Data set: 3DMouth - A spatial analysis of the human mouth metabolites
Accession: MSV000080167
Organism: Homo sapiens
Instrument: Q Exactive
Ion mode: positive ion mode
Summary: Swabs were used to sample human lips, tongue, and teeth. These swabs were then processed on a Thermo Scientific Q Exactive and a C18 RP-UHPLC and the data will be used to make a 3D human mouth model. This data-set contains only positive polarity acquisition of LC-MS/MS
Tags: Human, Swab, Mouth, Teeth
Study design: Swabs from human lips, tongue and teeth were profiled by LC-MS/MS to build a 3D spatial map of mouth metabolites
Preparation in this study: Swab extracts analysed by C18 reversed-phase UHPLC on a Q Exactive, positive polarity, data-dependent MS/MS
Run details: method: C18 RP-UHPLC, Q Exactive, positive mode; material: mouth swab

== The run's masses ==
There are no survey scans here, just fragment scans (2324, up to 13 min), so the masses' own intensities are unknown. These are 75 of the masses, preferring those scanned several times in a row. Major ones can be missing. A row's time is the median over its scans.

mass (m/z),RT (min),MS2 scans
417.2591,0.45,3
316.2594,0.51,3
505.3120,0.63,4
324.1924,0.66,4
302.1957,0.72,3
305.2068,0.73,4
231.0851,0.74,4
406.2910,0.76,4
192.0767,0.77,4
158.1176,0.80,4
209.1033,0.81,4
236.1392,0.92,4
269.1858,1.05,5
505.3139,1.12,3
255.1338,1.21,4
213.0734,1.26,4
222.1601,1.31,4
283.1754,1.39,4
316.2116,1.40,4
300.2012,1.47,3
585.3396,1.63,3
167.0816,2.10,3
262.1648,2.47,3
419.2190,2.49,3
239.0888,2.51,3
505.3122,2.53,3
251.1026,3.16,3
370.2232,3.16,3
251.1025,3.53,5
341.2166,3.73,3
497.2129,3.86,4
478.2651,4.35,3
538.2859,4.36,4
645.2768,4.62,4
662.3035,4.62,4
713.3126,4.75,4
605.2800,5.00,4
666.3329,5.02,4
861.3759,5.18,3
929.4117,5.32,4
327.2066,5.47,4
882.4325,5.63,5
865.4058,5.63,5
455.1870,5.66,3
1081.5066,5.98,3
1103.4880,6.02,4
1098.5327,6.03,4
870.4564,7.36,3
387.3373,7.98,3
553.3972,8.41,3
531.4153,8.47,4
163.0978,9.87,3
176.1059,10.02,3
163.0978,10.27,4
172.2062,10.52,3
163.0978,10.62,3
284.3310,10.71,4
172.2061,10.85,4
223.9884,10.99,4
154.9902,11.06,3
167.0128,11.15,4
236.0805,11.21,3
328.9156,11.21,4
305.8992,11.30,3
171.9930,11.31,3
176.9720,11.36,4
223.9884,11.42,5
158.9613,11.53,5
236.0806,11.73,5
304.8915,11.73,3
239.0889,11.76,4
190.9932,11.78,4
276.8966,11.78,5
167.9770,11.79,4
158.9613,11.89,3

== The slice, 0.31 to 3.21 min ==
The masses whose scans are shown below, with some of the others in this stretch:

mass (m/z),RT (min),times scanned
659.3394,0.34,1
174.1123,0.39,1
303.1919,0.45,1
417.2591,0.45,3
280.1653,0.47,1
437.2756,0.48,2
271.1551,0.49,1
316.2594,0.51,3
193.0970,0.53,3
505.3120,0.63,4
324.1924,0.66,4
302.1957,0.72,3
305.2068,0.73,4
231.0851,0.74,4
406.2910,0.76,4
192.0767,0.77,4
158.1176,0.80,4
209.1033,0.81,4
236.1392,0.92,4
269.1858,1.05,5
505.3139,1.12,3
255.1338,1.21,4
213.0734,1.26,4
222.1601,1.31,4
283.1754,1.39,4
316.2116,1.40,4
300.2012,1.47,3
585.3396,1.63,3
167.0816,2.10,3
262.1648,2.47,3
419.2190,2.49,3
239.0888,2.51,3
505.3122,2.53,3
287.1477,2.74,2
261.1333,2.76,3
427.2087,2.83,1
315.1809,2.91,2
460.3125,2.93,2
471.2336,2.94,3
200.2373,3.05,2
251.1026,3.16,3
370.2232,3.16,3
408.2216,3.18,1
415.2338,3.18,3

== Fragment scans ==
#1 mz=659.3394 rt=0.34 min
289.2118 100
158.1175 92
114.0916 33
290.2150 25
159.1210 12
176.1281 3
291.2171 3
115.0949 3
Ranked ion formulas (unconfirmed): C31H51N2O13+, score 0.09. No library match.

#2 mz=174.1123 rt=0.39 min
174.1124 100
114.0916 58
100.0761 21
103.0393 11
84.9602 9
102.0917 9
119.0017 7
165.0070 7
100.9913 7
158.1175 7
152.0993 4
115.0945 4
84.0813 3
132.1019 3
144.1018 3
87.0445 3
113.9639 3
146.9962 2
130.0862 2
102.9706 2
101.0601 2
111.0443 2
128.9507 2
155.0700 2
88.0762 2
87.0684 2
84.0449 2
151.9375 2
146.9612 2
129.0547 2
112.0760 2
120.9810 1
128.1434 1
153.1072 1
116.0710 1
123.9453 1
Ion C8H16NO3+, likely [M+H]+ of C8H15NO3; structure open. (p = 0.83).
Fragment ions: m/z 84.0813 C5H10N+; m/z 87.0445 C4H7O2+; m/z 100.0761 C5H10NO+; m/z 101.0601 C5H9O2+; m/z 102.0917 C5H12NO+; m/z 103.0393 C4H7O3+; m/z 114.0916 C6H12NO+; m/z 130.0862 C6H12NO2+; m/z 132.1019 C6H14NO2+; m/z 144.1018 C7H14NO2+; m/z 174.1124 C8H16NO3+ (precursor)

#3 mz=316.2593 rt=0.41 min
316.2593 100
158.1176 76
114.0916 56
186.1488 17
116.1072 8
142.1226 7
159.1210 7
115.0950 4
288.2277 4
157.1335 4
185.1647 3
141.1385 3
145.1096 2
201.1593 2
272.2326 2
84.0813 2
Ranked ion formulas (unconfirmed): C16H34N3O3+, score 0.49. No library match.

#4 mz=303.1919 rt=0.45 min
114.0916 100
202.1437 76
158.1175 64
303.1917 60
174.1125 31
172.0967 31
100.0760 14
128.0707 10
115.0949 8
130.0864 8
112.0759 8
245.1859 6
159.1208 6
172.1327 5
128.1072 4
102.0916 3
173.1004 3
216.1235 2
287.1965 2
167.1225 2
Ranked ion formulas (unconfirmed): C14H27N2O5+, score 0.31. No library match.

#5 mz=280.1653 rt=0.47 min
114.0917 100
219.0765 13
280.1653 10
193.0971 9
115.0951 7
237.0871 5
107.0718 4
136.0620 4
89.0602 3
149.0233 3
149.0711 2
Ion C14H22N3O3+, likely [M+H]+ of C14H21N3O3; structure open. (p = 0.89).
Fragment ions: m/z 114.0917 C6H12NO+; m/z 193.0971 C10H13N2O2+; m/z 280.1653 C14H22N3O3+ (precursor)

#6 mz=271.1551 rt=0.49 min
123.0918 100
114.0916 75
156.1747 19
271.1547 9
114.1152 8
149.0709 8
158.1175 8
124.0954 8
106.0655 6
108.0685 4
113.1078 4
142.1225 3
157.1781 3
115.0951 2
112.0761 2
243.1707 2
Ion formula probably C15H19N4O+. (p = 0.70).
Possible structures for C15H18N4O [M+H]+ (probability): 1,3-bis(5-amino-2-methylphenyl)urea, Cc1ccc(N)cc1NC(=O)Nc1cc(N)ccc1C 45%; 1,3-bis(3-amino-4-methylphenyl)urea, Cc1ccc(NC(=O)Nc2ccc(C)c(N)c2)cc1N 5%; 1,3-bis(3-amino-2-methylphenyl)urea, Cc1c(N)cccc1NC(=O)Nc1cccc(N)c1C 3%; none of these 47%
Fragment ions: m/z 106.0655 C7H8N+; m/z 114.0916 C6H12NO+; m/z 123.0918 C7H11N2+; m/z 149.0709 C8H9N2O+; m/z 271.1547 C15H19N4O+ (precursor)

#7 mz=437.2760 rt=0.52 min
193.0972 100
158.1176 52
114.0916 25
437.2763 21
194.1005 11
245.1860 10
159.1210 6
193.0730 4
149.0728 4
Ion formula probably C22H37N4O5+. (p = 0.61).
Fragment ions: m/z 114.0916 C6H12NO+; m/z 158.1176 C8H16NO2+; m/z 193.0972 C10H13N2O2+; m/z 245.1860 C12H25N2O3+; m/z 437.2763 C22H37N4O5+ (precursor)

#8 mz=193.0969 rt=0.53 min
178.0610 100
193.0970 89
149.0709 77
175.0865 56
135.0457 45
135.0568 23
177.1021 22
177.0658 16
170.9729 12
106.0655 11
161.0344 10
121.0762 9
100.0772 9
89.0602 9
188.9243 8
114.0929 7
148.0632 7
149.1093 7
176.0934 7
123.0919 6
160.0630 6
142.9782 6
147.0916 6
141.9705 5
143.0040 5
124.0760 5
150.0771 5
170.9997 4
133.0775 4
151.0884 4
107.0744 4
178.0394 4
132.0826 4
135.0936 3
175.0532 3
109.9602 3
Ion C10H13N2O2+, likely [M+H]+ of C10H12N2O2; structure open. (p = 0.86).
Fragment ions: m/z 100.0772 C5H10NO+; m/z 106.0655 C7H8N+; m/z 121.0762 C7H9N2+; m/z 123.0919 C7H11N2+; m/z 124.0760 C7H10NO+; m/z 133.0775 C8H9N2+; m/z 135.0457 C8H7O2+; m/z 135.0568 C7H7N2O+; m/z 147.0916 C9H11N2+; m/z 149.0709 C8H9N2O+; m/z 149.1093 C9H13N2+; m/z 175.0865 C10H11N2O+; m/z 177.0658 C9H9N2O2+; m/z 193.0970 C10H13N2O2+ (precursor)

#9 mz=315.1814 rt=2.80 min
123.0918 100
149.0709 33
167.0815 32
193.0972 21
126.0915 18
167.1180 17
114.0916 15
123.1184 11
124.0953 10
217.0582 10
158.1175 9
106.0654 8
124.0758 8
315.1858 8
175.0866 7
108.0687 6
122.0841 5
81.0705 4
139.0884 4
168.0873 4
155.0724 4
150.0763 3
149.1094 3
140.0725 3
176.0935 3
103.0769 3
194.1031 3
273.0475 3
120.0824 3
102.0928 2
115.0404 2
Small ions: 123.1184 C9H15+. Ranked ion formulas (unconfirmed): C17H23N4O2+, score 0.26. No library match.

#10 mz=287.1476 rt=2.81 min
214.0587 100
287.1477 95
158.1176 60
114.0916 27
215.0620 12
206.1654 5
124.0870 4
Ion formula probably C13H20N4NaO2+. Another ion of the same compound would help confirm this. (p = 0.67).
Fragment ions: m/z 114.0916 C6H12NO+; m/z 158.1176 C8H16NO2+; m/z 206.1654 C12H20N3+; m/z 214.0587 C9H9N3NaO2+; m/z 287.1477 C13H20N4NaO2+ (precursor)

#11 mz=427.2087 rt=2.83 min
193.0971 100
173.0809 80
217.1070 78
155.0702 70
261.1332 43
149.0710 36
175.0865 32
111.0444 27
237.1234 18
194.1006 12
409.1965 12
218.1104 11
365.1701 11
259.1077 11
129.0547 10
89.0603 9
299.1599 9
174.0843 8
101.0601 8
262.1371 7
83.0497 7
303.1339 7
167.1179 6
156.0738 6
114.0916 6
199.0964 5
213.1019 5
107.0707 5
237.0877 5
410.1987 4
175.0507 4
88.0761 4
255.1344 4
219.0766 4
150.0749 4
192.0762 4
Ion C20H31N2O8+, likely [M+H]+ of C20H30N2O8; structure open. (p = 0.88).
Fragment ions: m/z 83.0497 C5H7O+; m/z 89.0603 C4H9O2+; m/z 101.0601 C5H9O2+; m/z 107.0707 C4H11O3+; m/z 111.0444 C6H7O2+; m/z 114.0916 C6H12NO+; m/z 129.0547 C6H9O3+; m/z 149.0710 C8H9N2O+; m/z 167.1179 C9H15N2O+; m/z 175.0865 C10H11N2O+; m/z 193.0971 C10H13N2O2+; m/z 199.0964 C10H15O4+; m/z 213.1019 C13H13N2O+; m/z 217.1070 C10H17O5+; m/z 237.0877 C11H13N2O4+; m/z 237.1234 C12H17N2O3+; m/z 261.1332 C12H21O6+; m/z 299.1599 C14H23N2O5+; m/z 365.1701 C18H25N2O6+; m/z 409.1965 C20H29N2O7+

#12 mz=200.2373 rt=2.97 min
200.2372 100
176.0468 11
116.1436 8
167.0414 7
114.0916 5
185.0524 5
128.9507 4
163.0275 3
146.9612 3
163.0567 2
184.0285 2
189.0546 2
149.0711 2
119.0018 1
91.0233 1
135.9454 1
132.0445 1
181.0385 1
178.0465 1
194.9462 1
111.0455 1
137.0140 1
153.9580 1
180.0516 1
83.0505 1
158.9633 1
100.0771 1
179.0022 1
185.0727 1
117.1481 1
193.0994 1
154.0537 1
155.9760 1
Ion formula C13H30N+; adduct and structure open.

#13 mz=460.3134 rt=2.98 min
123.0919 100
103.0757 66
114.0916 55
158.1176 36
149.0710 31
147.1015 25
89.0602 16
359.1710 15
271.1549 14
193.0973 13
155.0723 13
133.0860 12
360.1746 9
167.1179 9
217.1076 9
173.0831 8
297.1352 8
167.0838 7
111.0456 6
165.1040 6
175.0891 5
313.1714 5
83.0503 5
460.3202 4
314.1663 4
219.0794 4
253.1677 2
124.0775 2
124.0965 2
Ion formula probably C20H46NO10+. (p = 0.88).
Fragment ions: m/z 83.0503 C5H7O+; m/z 89.0602 C4H9O2+; m/z 103.0757 C5H11O2+; m/z 111.0456 C6H7O2+; m/z 133.0860 C6H13O3+; m/z 147.1015 C7H15O3+; m/z 158.1176 C8H16NO2+; m/z 217.1076 C10H17O5+

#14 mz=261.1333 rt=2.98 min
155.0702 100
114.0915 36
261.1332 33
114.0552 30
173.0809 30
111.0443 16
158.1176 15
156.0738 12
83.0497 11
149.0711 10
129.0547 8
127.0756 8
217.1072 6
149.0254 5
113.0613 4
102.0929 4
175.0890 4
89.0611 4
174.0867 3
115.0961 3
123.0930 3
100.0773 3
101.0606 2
Reads as magnesium adduct ion (MgC12H19N3O2+). (p = 0.65)

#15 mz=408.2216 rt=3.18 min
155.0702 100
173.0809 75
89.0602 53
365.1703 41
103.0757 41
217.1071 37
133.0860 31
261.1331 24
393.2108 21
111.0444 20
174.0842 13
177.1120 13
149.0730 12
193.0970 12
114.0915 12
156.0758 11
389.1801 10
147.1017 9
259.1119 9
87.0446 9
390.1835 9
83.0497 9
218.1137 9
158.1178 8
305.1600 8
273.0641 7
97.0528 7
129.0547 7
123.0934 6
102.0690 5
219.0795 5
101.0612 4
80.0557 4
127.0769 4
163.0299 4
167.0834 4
Small ions: 123.0934 C7H11N2+, 89.0602 C4H9O2+, 87.0446 C4H7O2+. Often a marker: 89.0602 (polyethylene glycol unit); isomers are possible. No confident formula. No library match.

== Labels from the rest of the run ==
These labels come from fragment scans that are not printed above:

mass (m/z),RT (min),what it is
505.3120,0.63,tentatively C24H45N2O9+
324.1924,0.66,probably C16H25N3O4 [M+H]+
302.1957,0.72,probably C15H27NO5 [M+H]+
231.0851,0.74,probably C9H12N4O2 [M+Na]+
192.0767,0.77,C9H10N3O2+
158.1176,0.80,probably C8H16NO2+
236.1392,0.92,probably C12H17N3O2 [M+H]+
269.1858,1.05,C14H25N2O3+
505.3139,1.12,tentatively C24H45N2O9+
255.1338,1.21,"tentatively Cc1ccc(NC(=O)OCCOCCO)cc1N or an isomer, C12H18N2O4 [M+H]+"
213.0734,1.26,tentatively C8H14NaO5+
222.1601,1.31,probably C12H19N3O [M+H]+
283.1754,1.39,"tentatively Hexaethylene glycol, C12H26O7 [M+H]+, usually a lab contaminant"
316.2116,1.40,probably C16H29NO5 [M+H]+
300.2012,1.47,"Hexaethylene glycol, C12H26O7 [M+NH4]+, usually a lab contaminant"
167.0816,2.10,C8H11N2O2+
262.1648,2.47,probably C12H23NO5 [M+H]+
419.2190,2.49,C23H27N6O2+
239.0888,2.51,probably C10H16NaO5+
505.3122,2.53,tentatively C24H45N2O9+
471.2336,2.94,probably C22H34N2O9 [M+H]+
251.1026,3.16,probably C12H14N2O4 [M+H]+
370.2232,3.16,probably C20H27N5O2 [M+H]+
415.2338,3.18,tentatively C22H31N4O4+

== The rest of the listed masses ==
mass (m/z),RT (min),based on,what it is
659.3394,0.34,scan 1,unknown
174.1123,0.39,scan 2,probably C8H15NO3 [M+H]+
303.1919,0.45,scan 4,unknown
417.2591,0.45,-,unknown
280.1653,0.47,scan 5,probably C14H21N3O3 [M+H]+
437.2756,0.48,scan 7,tentatively C22H37N4O5+
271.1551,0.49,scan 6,tentatively C15H19N4O+
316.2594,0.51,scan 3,unknown
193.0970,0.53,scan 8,probably C10H12N2O2 [M+H]+
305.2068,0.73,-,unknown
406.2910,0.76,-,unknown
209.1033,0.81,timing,probably [M+H]+ of the molecule that gives 231.0851 (C9H12N4O2)
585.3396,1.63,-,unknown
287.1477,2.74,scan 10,tentatively C13H20N4NaO2+
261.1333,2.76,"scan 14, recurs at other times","probably a magnesium adduct ion (perhaps background, or a peak's tail)"
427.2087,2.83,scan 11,probably C20H30N2O8 [M+H]+
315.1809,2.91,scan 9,unknown
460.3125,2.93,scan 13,tentatively C20H46NO10+
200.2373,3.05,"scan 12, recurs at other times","probably C13H30N+ (perhaps background, or a peak's tail)"
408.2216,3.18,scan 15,unknown

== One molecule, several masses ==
- At 0.74 min, 2 masses probably come from one molecule, C9H12N4O2: 231.0851 [M+Na]+ and 209.1033 [M+H]+.